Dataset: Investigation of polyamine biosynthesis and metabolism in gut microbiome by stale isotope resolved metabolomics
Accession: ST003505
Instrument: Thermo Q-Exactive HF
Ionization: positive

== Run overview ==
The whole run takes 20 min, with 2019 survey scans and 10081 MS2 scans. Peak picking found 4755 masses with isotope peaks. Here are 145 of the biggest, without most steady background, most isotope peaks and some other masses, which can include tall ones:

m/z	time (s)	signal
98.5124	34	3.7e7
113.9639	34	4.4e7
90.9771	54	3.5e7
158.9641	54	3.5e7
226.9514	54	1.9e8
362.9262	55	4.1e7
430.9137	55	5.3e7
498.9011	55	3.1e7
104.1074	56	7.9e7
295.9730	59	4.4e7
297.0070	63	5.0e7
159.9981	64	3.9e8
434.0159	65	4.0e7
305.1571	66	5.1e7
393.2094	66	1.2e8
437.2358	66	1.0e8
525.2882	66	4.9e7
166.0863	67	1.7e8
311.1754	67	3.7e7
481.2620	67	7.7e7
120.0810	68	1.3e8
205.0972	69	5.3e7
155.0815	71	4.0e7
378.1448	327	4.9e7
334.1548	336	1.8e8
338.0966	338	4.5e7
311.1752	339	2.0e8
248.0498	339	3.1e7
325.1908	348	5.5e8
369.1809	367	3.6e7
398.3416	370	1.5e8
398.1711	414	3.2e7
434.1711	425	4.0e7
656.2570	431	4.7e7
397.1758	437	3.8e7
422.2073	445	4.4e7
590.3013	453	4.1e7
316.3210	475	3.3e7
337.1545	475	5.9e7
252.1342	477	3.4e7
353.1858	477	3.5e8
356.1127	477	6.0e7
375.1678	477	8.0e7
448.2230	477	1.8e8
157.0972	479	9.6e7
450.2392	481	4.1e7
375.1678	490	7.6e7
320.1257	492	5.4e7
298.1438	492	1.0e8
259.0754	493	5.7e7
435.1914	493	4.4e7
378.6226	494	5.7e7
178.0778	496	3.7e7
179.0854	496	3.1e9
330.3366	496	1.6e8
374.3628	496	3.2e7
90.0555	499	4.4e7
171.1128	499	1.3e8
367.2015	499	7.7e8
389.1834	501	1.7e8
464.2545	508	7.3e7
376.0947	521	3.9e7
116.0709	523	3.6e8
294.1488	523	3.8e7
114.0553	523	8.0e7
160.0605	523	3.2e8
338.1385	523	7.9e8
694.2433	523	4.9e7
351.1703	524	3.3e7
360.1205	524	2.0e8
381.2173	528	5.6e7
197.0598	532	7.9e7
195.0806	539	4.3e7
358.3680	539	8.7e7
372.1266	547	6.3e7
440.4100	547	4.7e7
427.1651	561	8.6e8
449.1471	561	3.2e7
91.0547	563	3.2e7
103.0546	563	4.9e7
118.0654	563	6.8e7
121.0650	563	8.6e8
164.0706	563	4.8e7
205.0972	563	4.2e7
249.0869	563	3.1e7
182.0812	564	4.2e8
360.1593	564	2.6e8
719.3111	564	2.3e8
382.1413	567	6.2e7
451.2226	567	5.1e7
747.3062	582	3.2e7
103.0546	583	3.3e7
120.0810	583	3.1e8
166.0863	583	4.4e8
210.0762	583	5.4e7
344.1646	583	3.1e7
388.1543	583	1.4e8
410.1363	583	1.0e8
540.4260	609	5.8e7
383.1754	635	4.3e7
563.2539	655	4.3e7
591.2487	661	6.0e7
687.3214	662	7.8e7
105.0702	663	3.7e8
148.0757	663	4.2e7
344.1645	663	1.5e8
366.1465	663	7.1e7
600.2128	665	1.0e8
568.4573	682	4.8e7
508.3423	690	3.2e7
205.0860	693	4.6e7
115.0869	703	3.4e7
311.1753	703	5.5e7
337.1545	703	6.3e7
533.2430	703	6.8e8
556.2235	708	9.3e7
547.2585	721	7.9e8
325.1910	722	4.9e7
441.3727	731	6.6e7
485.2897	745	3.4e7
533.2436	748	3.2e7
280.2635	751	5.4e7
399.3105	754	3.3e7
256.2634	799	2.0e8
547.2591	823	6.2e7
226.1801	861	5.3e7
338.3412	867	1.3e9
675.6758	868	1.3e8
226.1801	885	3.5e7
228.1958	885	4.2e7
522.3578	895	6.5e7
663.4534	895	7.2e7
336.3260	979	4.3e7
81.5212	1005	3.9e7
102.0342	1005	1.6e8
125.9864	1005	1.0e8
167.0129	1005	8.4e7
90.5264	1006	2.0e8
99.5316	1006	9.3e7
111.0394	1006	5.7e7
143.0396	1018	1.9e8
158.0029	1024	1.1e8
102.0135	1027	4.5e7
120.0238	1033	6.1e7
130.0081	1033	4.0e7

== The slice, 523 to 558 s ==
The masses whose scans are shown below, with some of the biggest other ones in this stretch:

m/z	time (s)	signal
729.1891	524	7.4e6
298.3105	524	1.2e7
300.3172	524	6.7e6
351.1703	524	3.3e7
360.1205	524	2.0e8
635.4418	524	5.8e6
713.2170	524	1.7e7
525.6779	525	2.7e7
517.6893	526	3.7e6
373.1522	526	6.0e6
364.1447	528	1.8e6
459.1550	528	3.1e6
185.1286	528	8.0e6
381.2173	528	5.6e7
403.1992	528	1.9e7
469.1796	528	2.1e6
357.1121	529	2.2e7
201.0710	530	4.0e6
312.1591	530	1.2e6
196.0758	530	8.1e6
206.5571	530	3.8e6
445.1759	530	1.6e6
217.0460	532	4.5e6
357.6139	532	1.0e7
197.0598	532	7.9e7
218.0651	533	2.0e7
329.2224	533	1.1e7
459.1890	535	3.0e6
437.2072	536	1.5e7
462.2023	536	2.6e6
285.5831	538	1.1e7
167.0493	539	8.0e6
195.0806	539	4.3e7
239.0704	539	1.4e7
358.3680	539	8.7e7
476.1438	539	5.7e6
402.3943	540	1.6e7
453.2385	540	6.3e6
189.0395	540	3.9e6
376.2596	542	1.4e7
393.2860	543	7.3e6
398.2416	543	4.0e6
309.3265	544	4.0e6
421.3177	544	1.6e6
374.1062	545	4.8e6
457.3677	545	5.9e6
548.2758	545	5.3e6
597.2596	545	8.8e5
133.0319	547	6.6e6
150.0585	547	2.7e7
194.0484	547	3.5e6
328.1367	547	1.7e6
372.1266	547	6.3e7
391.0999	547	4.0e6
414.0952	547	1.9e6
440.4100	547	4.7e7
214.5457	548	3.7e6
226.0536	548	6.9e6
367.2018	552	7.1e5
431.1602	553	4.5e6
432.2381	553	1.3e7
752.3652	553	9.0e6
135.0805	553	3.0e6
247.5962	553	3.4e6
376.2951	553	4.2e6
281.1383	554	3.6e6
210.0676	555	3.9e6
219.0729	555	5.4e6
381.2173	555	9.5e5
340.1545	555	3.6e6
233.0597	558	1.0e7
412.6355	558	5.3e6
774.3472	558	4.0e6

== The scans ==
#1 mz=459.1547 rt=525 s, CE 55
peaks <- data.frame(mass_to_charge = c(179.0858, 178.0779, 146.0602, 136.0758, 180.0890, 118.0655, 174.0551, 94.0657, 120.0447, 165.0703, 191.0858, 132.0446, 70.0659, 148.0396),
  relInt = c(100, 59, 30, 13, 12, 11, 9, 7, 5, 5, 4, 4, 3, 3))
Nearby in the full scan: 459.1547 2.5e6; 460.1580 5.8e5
The ion is C26H23N2O6+. Confidence 0.93.
Assigned peaks:
  94.0657 C6H8N+
  118.0655 C8H8N+
  120.0447 C7H6NO+
  136.0758 C8H10NO+
  146.0602 C9H8NO+
  165.0703 C13H9+
  174.0551 C10H8NO2+
  178.0779 C14H10+•
  179.0858 C14H11+

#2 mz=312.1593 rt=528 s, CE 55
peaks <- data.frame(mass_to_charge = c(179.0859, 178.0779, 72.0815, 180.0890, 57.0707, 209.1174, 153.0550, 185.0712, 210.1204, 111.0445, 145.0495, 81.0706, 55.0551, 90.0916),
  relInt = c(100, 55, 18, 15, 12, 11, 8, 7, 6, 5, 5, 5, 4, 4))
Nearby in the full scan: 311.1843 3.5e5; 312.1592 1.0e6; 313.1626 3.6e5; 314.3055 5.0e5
C19H22NO3+; most likely C19H21NO3 as [M+H]+. No structure assigned. Confidence 0.92.
Assigned peaks:
  55.0551 C4H7+
  57.0707 C4H9+
  72.0815 C4H10N+
  81.0706 C6H9+
  111.0445 C6H7O2+
  153.0550 C8H9O3+
  178.0779 C14H10+•
  179.0859 C14H11+
  209.1174 C12H17O3+

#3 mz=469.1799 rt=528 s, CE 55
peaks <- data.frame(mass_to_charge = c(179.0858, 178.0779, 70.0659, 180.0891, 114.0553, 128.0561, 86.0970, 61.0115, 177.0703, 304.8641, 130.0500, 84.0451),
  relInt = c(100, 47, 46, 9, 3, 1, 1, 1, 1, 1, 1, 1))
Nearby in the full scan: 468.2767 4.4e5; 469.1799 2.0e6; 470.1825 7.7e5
The ion is C25H29N2O5S+. Confidence 0.95.
Assigned peaks:
  70.0659 C4H8N+

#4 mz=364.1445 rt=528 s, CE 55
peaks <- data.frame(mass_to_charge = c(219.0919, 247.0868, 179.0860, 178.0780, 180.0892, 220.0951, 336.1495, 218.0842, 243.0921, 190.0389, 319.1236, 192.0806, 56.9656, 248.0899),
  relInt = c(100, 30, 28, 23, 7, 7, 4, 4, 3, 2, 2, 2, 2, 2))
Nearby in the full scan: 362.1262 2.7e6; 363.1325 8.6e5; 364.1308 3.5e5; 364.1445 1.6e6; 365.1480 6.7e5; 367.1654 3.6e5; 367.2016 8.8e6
C24H18N3O+; most likely C24H17N3O as [M+H]+. No structure assigned. Confidence 0.91. Likely class: Indoles and derivatives.
Assigned peaks:
  178.0780 C14H10+•
  179.0860 C14H11+
  219.0919 C15H11N2+
  247.0868 C16H11N2O+

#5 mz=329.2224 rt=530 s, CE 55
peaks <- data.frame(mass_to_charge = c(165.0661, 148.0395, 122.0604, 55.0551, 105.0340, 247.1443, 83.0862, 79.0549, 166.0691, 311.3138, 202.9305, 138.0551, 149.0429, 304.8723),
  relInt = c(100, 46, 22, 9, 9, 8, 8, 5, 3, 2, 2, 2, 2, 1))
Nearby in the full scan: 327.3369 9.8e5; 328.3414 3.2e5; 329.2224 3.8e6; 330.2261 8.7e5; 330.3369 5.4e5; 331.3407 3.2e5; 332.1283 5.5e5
C20H29N2O2+; most likely C20H28N2O2 as [M+H]+. No structure assigned. Confidence 0.98.
Possible structures for C20H28N2O2 [M+H]+ (probability):
  4-N,4-N-dicyclohexylbenzene-1,4-dicarboxamide, NC(=O)c1ccc(C(=O)N(C2CCCCC2)C2CCCCC2)cc1, p=0.09
  3-N,3-N-dicyclohexylbenzene-1,3-dicarboxamide, NC(=O)c1cccc(C(=O)N(C2CCCCC2)C2CCCCC2)c1, p=0.09
  none of these, p=0.82
Assigned peaks:
  55.0551 C4H7+
  79.0549 C6H7+
  83.0862 C6H11+
  105.0340 C7H5O+
  122.0604 C7H8NO+
  148.0395 C8H6NO2+
  165.0661 C8H9N2O2+
  247.1443 C14H19N2O2+ loss of C6H10

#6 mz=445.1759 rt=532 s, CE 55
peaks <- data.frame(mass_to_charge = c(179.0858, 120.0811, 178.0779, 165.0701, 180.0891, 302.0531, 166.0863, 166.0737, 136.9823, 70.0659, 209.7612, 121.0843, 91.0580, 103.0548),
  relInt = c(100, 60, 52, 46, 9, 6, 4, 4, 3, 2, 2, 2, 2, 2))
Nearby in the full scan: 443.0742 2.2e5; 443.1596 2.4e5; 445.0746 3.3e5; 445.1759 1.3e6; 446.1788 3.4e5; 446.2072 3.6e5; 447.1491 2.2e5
C26H25N2O5+; most likely C26H24N2O5 as [M+H]+. No structure assigned. Confidence 0.99.
Possible structures for C26H24N2O5 [M+H]+ (probability):
  O=C(CNC(=O)OCC1c2ccccc2-c2ccccc21)NC(Cc1ccccc1)C(=O)O, p=0.44
  O=C(O)CNC(=O)C(Cc1ccccc1)NC(=O)OCC1c2ccccc2-c2ccccc21, p=0.05
  none of these, p=0.51
Assigned peaks:
  120.0811 C8H10N+
  165.0701 C13H9+
  166.0863 C9H12NO2+
  178.0779 C14H10+•
  179.0858 C14H11+

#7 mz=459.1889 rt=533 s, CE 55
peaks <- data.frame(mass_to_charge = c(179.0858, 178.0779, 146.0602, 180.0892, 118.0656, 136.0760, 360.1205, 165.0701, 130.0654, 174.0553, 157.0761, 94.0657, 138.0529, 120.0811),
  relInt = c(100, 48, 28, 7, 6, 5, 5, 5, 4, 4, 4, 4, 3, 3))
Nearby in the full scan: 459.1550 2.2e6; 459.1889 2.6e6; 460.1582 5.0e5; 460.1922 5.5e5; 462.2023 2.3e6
C25H28N2NaO5+; most likely C25H28N2O5 as [M+Na]+. No structure assigned. This ion alone may not settle the call. Confidence 0.91.
Assigned peaks:
  118.0656 C8H8N+
  130.0654 C9H8N+
  136.0760 C8H10NO+
  146.0602 C9H8NO+
  165.0701 C13H9+
  174.0553 C10H8NO2+
  178.0779 C14H10+•
  179.0858 C14H11+

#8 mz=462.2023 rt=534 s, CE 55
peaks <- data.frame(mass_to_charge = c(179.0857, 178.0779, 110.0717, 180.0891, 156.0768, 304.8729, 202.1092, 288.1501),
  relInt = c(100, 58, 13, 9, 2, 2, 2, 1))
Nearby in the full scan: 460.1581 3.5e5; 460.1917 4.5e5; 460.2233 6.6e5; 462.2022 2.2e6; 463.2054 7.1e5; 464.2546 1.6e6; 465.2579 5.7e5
The ion is C26H28N3O5+. This ion alone may not settle the call. Confidence 0.97.
Assigned peaks:
  110.0717 C5H8N3+
  178.0779 C14H10+•
  179.0857 C14H11+

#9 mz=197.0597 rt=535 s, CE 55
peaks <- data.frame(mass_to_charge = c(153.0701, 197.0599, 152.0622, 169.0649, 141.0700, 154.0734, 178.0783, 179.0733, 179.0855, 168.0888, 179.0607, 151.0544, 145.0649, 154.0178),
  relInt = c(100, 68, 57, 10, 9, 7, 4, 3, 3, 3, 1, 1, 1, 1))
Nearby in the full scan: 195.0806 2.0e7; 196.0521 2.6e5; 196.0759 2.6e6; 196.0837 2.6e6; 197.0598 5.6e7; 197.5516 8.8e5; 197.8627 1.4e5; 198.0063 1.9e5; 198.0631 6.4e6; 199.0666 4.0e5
The ion is C13H9O2+. Confidence 1.00. Likely class: Coumarins and derivatives.
Assigned peaks:
  141.0700 C11H9+ loss of C2O2
  152.0622 C12H8+•
  153.0701 C12H9+ loss of CO2
  169.0649 C12H9O+ loss of CO
  197.0599 C13H9O2+ (precursor)

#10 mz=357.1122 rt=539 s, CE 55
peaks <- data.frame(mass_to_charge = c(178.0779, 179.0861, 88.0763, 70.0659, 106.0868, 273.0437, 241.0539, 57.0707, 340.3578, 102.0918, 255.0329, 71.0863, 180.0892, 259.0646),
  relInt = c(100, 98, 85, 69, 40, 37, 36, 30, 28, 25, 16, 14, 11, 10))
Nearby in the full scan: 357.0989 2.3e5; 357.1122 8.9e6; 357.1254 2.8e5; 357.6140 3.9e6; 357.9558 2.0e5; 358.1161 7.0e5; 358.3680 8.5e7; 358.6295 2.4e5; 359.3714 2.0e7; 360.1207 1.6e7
Tentative formulas, best first: C15H21N2O6S+, score 0.11. By mass alone: 106.0868 C4H12NO2+, 102.0918 C5H12NO+, 88.0763 C4H10NO+, 71.0863 C5H11+.

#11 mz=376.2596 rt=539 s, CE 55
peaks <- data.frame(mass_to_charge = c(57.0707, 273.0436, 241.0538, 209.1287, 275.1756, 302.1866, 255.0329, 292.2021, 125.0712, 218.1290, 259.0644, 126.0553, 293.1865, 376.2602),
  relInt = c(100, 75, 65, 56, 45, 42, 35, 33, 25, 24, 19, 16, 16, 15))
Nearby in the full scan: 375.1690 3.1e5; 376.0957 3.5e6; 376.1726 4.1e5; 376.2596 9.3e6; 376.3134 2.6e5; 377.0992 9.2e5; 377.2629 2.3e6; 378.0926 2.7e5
[M+H]+ of C21H33N3O3; best candidate, uncertain: CC(C)(C)C(=O)Nc1cc(NC(=O)C(C)(C)C)cc(NC(=O)C(C)(C)C)c1. Confidence 0.68.
Possible structures for C21H33N3O3 [M+H]+ (probability):
  CC(C)(C)C(=O)Nc1cc(NC(=O)C(C)(C)C)cc(NC(=O)C(C)(C)C)c1, p=0.68
  none of these, p=0.32
Assigned peaks:
  57.0707 C4H9+
  125.0712 C6H9N2O+
  126.0553 C6H8NO2+
  209.1287 C11H17N2O2+
  218.1290 C12H16N3O+
  275.1756 C16H23N2O2+
  292.2021 C16H26N3O2+ loss of C5H8O
  293.1865 C16H25N2O3+ loss of C5H9N
  302.1866 C17H24N3O2+ loss of C4H10O
  376.2602 C21H34N3O3+ (precursor)

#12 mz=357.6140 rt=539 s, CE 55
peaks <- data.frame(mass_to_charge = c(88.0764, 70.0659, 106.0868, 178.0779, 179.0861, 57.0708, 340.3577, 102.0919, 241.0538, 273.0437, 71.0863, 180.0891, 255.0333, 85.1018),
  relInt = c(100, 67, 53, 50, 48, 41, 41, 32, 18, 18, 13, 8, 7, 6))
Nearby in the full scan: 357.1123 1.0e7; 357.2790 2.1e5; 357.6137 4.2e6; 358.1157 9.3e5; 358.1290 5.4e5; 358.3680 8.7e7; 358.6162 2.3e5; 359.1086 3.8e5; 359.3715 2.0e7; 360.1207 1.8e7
By mass alone: 106.0868 C4H12NO2+, 102.0919 C5H12NO+, 88.0764 C4H10NO+, 85.1018 C6H13+. The spectrum may be mixed.

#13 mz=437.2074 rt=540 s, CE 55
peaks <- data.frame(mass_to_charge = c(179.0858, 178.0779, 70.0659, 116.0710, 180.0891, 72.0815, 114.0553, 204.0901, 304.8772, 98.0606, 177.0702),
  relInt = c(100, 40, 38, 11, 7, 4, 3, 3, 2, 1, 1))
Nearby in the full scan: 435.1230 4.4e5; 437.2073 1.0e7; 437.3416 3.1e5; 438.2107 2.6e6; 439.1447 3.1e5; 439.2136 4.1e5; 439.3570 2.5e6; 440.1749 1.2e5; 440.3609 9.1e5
Appears at about the same time as scan 7, and together they fit one molecule, C25H28N2O5, as [M+Na]+ there and [M+H]+ here. So this ion is probably C25H29N2O5+.
Possible structures for C25H28N2O5 [M+H]+ (probability):
  CC(C)C(NC(=O)OCC1c2ccccc2-c2ccccc21)C(=O)N1CCCC1C(=O)O, p=0.33
  CC(C)C(NC(=O)C1CCCN1C(=O)OCC1c2ccccc2-c2ccccc21)C(=O)O, p=0.09
  none of these, p=0.58
Assigned peaks:
  70.0659 C4H8N+
  72.0815 C4H10N+
  116.0710 C5H10NO2+
  178.0779 C14H10+•
  179.0858 C14H11+

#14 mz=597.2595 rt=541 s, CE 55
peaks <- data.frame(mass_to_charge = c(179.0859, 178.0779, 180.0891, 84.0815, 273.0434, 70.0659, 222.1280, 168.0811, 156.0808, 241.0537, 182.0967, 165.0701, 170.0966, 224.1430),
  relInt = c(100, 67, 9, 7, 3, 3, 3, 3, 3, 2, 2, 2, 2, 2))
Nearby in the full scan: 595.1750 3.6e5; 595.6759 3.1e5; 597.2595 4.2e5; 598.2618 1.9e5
By mass alone: 84.0815 C5H10N+.

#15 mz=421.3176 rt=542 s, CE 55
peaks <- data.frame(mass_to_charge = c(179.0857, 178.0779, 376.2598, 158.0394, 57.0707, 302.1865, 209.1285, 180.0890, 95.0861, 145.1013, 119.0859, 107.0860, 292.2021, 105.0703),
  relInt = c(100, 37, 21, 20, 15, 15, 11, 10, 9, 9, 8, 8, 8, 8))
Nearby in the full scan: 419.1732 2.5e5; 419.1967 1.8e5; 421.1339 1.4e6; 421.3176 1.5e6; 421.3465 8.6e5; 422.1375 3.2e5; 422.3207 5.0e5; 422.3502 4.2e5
Tentative formulas, best first: C23H41N4O3+, score 0.57. If right, neutral C23H40N4O3, [M+H]+. Assuming C23H41N4O3+: peaks explained: 376.2598 C21H34N3O3+, 292.2021 C16H26N3O2+, 209.1285 C11H17N2O2+, 179.0857 C14H11+, 145.1013 C11H13+, 119.0859 C9H11+, 107.0860 C8H11+, 105.0703 C8H9+, 95.0861 C7H11+, 57.0707 C4H9+. The spectrum may be mixed.

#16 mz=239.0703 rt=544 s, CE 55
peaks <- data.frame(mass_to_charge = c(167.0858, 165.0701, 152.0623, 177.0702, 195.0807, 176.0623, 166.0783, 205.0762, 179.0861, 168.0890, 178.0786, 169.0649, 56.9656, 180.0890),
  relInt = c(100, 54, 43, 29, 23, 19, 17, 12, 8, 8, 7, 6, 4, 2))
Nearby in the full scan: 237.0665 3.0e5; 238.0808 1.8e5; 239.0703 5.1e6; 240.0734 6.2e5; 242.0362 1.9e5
The ion is C15H11O3+. Confidence 1.00.
Assigned peaks:
  152.0623 C12H8+•
  165.0701 C13H9+ loss of C2H2O3
  166.0783 C13H10+•
  167.0858 C13H11+ loss of C2O3
  169.0649 C12H9O+ loss of C3H2O2
  176.0623 C14H8+•
  177.0702 C14H9+ loss of CH2O3
  195.0807 C14H11O+ loss of CO2

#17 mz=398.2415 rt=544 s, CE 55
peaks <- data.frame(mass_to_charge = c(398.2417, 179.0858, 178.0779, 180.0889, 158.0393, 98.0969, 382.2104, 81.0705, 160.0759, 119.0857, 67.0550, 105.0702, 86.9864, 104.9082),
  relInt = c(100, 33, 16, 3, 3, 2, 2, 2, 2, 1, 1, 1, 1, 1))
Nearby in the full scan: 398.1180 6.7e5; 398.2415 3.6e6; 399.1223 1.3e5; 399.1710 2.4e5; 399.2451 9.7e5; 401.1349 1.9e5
Appears at about the same time as scan 11, and together they fit one molecule, C21H33N3O3, as [M+H]+ there and [M+Na]+ here. Likely CC(C)(C)C(=O)Nc1cc(NC(=O)C(C)(C)C)cc(NC(=O)C(C)(C)C)c1 (C21H33N3O3, [M+Na]+). This ion alone may not settle the call. Confidence 0.70.
Assigned peaks:
  81.0705 C6H9+
  98.0969 C6H12N+
  160.0759 C10H10NO+
  178.0779 C14H10+•
  179.0858 C14H11+
  382.2104 C20H29N3NaO3+ loss of CH4
  398.2417 C21H33N3NaO3+ (precursor)

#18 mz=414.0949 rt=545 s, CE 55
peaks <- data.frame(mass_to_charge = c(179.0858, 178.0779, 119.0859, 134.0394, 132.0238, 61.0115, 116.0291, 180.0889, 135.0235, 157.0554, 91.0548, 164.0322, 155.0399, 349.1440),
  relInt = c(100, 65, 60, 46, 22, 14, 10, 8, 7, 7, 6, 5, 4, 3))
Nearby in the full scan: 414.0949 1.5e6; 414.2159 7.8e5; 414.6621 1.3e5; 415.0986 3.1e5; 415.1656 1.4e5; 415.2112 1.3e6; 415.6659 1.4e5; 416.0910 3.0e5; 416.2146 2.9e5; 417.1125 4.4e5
By mass alone: 119.0859 C9H11+, 91.0548 C7H7+.

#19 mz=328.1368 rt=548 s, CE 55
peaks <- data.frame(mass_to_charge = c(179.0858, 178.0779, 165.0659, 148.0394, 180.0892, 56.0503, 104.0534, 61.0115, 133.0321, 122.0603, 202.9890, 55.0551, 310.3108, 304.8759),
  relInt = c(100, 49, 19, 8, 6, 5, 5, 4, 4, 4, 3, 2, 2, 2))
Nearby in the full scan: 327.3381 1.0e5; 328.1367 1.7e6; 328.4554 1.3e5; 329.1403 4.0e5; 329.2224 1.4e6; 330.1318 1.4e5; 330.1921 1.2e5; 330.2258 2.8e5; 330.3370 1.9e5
Ion C19H22NO2S+; neutral C19H21NO2S, RDBE 10; structure open.
Assigned peaks:
  56.0503 C3H6N+
  61.0115 C2H5S+
  104.0534 C4H10NS+
  148.0394 C8H6NO2+
  178.0779 C14H10+•
  179.0858 C14H11+

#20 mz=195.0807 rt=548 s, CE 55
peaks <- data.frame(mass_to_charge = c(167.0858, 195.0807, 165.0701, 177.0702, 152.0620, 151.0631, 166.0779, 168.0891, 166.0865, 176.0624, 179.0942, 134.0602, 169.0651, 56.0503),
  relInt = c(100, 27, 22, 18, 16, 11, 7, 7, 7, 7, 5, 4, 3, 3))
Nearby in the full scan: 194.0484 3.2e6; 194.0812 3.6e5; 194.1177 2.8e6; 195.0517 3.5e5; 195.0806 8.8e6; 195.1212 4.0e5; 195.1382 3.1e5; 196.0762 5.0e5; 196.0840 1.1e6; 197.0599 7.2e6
The ion is C14H11O+. Confidence 1.00.
Assigned peaks:
  152.0620 C12H8+•
  165.0701 C13H9+ loss of CH2O
  167.0858 C13H11+ loss of CO
  177.0702 C14H9+ loss of H2O
  195.0807 C14H11O+ (precursor)

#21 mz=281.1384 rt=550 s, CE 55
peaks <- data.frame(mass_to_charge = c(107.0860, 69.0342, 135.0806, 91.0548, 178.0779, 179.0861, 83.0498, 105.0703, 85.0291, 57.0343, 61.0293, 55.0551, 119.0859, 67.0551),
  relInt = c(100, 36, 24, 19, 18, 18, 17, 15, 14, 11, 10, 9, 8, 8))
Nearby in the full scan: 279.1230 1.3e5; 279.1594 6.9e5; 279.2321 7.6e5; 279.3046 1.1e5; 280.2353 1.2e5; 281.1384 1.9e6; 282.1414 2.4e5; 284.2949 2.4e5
The ion is C15H21O5+. Confidence 1.00.
Possible structures for C15H22O6 [M+H-H2O]+ (probability):
  Cc1ccc(C2OC(CO)C(O)C(C(O)CO)O2)cc1C, p=0.27
  Cc1ccc(C2OCC(O)C(C(O)C(O)CO)O2)cc1C, p=0.09
  Cc1ccc(C2OCC(O)C(C(O)C(O)CO)O2)c(C)c1, p=0.07
  none of these, p=0.57
Assigned peaks:
  55.0551 C4H7+
  57.0343 C3H5O+
  61.0293 C2H5O2+
  67.0551 C5H7+
  69.0342 C4H5O+
  83.0498 C5H7O+
  85.0291 C4H5O2+
  91.0548 C7H7+
  105.0703 C8H9+
  107.0860 C8H11+
  119.0859 C9H11+
  135.0806 C9H11O+
  178.0779 C14H10+•
  179.0861 C14H11+

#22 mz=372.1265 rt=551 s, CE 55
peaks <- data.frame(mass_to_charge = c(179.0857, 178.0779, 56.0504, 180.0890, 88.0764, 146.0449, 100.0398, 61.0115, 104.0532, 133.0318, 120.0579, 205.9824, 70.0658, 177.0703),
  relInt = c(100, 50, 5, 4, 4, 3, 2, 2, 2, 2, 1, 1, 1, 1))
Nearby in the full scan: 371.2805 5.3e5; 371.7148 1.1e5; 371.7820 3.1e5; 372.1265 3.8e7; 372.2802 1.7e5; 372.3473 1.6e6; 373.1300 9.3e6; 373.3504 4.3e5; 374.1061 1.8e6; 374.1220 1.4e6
The ion is C20H22NO4S+. Confidence 0.99.
Assigned peaks:
  56.0504 C3H6N+
  88.0764 C4H10NO+
  178.0779 C14H10+•
  179.0857 C14H11+

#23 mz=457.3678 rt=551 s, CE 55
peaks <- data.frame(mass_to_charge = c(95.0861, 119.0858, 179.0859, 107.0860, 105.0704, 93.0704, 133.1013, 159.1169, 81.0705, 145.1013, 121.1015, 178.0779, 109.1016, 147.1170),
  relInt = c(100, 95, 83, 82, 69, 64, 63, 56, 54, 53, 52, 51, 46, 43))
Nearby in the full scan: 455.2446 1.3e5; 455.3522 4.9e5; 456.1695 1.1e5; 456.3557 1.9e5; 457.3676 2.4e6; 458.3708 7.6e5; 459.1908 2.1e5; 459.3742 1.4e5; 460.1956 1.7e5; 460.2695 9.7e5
The ion is C30H49O3+. Confidence 1.00. Likely class: Prenol lipids.
Assigned peaks:
  81.0705 C6H9+
  93.0704 C7H9+
  95.0861 C7H11+
  105.0704 C8H9+
  107.0860 C8H11+
  109.1016 C8H13+
  119.0858 C9H11+
  121.1015 C9H13+
  133.1013 C10H13+
  145.1013 C11H13+
  147.1170 C11H15+
  159.1169 C12H15+
  178.0779 C14H10+•
  179.0859 C14H11+

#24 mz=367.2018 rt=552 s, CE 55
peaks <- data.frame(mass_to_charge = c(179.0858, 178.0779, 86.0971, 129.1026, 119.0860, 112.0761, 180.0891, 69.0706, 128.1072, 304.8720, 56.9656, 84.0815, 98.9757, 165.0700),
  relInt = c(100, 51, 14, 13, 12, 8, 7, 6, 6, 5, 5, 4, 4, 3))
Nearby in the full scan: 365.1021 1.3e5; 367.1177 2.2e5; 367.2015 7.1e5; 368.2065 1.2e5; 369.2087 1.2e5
C22H27N2O3+; most likely C22H26N2O3 as [M+H]+. No structure assigned. Confidence 0.97.
Possible structures for C22H26N2O3 [M+H]+ (probability):
  CC(=O)NCCCCCNC(=O)OCC1c2ccccc2-c2ccccc21 (in silico), p=0.22
  none of these, p=0.78
Assigned peaks:
  69.0706 C5H9+
  86.0971 C5H12N+
  112.0761 C6H10NO+
  119.0860 C9H11+
  128.1072 C7H14NO+
  129.1026 C6H13N2O+
  178.0779 C14H10+•
  179.0858 C14H11+

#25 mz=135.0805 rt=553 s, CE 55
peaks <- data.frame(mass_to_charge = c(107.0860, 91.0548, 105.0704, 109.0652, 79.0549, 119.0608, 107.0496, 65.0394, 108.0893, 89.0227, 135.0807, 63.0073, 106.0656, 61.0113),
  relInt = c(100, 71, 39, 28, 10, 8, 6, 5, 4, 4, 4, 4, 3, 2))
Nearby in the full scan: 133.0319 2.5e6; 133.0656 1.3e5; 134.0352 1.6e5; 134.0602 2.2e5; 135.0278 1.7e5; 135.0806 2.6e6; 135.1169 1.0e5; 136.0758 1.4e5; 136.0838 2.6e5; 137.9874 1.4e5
Appears at about the same time as scan 21, whose fragments include this mass, so it may be a piece broken off in the ion source. Going by this scan only: The ion is C9H11O+. Confidence 1.00. Likely class: Benzene and substituted derivatives.
Assigned peaks:
  65.0394 C5H5+ loss of C4H6O
  79.0549 C6H7+ loss of C3H4O
  91.0548 C7H7+ loss of C2H4O
  105.0704 C8H9+ loss of CH2O
  107.0496 C7H7O+ loss of C2H4
  107.0860 C8H11+ loss of CO
  109.0652 C7H9O+ loss of C2H2
  135.0807 C9H11O+ (precursor)

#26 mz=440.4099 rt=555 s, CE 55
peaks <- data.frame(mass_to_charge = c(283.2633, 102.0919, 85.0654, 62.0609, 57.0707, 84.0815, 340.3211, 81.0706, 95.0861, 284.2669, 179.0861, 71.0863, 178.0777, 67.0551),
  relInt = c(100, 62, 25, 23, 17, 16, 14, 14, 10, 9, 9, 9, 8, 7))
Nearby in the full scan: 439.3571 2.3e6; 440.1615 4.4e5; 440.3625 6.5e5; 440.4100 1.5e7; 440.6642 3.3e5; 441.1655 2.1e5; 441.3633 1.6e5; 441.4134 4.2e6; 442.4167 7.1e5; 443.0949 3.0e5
C27H54NO3+; most likely C27H53NO3 as [M+H]+. No structure assigned. Confidence 0.74.
Assigned peaks:
  57.0707 C4H9+
  62.0609 C2H8NO+
  67.0551 C5H7+
  71.0863 C5H11+
  81.0706 C6H9+
  84.0815 C5H10N+
  85.0654 C5H9O+
  95.0861 C7H11+
  102.0919 C5H12NO+
  283.2633 C18H35O2+

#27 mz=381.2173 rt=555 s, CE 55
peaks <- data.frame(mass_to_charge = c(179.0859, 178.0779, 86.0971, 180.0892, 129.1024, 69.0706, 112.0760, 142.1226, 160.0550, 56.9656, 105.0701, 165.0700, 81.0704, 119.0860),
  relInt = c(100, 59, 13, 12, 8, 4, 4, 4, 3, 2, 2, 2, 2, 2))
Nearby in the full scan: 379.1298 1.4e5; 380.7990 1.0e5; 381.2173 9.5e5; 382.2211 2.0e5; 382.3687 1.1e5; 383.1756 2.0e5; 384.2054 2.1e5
C23H29N2O3+; most likely C23H28N2O3 as [M+H]+. No structure assigned. Confidence 0.92.
Possible structures for C23H28N2O3 [M+H]+ (probability):
  CCC(=O)NCCCCCNC(=O)OCC1c2ccccc2-c2ccccc21 (in silico), p=0.21
  none of these, p=0.79
Assigned peaks:
  69.0706 C5H9+
  86.0971 C5H12N+
  112.0760 C6H10NO+
  129.1024 C6H13N2O+
  178.0779 C14H10+•
  179.0859 C14H11+

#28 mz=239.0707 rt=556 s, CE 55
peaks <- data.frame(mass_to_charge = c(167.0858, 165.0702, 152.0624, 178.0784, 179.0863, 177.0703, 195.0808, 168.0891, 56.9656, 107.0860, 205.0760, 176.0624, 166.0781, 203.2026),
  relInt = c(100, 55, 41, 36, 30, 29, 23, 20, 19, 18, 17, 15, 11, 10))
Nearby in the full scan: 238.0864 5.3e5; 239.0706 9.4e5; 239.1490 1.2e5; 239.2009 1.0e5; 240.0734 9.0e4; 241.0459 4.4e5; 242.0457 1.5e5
C15H11O3+; most likely C15H10O3 as [M+H]+. No structure assigned. Confidence 0.95.
Assigned peaks:
  152.0624 C12H8+•
  165.0702 C13H9+ loss of C2H2O3
  166.0781 C13H10+•
  167.0858 C13H11+ loss of C2O3
  176.0624 C14H8+•
  177.0703 C14H9+ loss of CH2O3
  178.0784 C14H10+•
  195.0808 C14H11O+ loss of CO2

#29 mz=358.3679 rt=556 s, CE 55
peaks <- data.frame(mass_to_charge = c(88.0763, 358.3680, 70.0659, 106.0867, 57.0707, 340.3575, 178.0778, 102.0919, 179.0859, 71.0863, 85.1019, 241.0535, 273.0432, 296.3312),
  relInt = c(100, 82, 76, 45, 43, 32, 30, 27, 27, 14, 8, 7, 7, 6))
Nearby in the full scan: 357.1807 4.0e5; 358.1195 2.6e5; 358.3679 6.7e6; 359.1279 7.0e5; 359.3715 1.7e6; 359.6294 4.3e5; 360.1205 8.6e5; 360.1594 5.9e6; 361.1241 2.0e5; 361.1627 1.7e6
The ion is C22H48NO2+. Confidence 1.00.
Assigned peaks:
  57.0707 C4H9+
  71.0863 C5H11+
  85.1019 C6H13+
  358.3680 C22H48NO2+ (precursor)

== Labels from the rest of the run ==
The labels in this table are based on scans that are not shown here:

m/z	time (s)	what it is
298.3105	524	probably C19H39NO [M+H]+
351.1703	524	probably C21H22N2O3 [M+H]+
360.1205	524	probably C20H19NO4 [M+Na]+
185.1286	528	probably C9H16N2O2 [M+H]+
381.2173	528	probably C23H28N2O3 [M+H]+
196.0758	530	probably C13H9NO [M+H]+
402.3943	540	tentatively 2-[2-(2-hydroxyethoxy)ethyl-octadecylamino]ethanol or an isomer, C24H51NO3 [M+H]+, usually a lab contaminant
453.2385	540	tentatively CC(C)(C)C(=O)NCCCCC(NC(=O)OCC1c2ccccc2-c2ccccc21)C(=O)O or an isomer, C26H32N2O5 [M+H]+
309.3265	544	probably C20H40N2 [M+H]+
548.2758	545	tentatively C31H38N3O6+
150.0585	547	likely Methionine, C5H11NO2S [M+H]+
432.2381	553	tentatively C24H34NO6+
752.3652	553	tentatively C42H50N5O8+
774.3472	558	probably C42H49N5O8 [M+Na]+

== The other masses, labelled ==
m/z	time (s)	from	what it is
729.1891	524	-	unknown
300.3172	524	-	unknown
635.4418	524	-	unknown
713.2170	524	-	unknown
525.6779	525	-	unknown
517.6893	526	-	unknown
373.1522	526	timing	probably [M+Na]+ of the molecule that gives 351.1703 (C21H22N2O3)
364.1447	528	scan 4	probably C24H17N3O [M+H]+
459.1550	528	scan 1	C26H23N2O6+
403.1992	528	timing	probably [M+Na]+ of the molecule that gives 381.2173 (C23H28N2O3)
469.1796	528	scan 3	C25H29N2O5S+
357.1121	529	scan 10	unknown
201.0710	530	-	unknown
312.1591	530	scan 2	probably C19H21NO3 [M+H]+
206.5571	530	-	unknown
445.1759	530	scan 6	probably C26H24N2O5 [M+H]+
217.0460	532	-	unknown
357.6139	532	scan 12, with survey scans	probably an isotope peak of 357.1121
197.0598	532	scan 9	C13H9O2+
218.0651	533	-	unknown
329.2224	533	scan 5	probably C20H28N2O2 [M+H]+
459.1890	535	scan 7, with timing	probably [M+Na]+ of the molecule that gives 437.2072 (C25H28N2O5)
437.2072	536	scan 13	probably C25H28N2O5 [M+H]+
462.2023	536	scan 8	probably C26H28N3O5+
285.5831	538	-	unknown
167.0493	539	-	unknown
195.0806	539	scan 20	C14H11O+
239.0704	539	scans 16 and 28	probably C15H10O3 [M+H]+
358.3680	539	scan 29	C22H48NO2+
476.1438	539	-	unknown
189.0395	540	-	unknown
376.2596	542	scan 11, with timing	probably [M+H]+ of the molecule that gives 398.2416 (C21H33N3O3), usually a lab contaminant
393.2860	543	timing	probably [M+NH4]+ of the molecule that gives 398.2416 (C21H33N3O3), usually a lab contaminant
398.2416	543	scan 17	likely CC(C)(C)C(=O)Nc1cc(NC(=O)C(C)(C)C)cc(NC(=O)C(C)(C)C)c1, C21H33N3O3 [M+Na]+, usually a lab contaminant
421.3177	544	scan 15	unknown
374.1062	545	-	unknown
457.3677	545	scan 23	C30H49O3+
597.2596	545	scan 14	unknown
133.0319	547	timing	probably [M+H-NH3]+ of the molecule that gives 150.0585 (likely Methionine)
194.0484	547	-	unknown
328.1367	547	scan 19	C19H22NO2S+
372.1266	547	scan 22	C20H22NO4S+
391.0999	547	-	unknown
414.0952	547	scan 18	unknown
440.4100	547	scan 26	probably C27H53NO3 [M+H]+
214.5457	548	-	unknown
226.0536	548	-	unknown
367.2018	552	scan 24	probably C22H26N2O3 [M+H]+
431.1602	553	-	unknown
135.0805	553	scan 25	C9H11O+
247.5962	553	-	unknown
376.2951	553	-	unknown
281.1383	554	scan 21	C15H21O5+
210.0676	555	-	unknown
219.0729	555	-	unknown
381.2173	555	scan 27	probably C23H28N2O3 [M+H]+
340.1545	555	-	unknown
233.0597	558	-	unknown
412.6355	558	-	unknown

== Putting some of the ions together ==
- At 524 s, 2 masses probably come from one molecule, C21H22N2O3: 351.1703 [M+H]+ and 373.1522 [M+Na]+.
- At 528 s, 2 masses probably come from one molecule, C23H28N2O3: 381.2173 [M+H]+ and 403.1992 [M+Na]+.
- At 536 s, 2 masses probably come from one molecule, C25H28N2O5: 437.2072 [M+H]+ and 459.1890 [M+Na]+.
- At 543 s, 3 masses probably come from one molecule, likely CC(C)(C)C(=O)Nc1cc(NC(=O)C(C)(C)C)cc(NC(=O)C(C)(C)C)c1 (C21H33N3O3), usually a lab contaminant: 398.2416 [M+Na]+, 376.2596 [M+H]+ and 393.2860 [M+NH4]+.
- At 547 s, 2 masses probably come from one molecule, likely Methionine (C5H11NO2S): 150.0585 [M+H]+ and 133.0319 [M+H-NH3]+.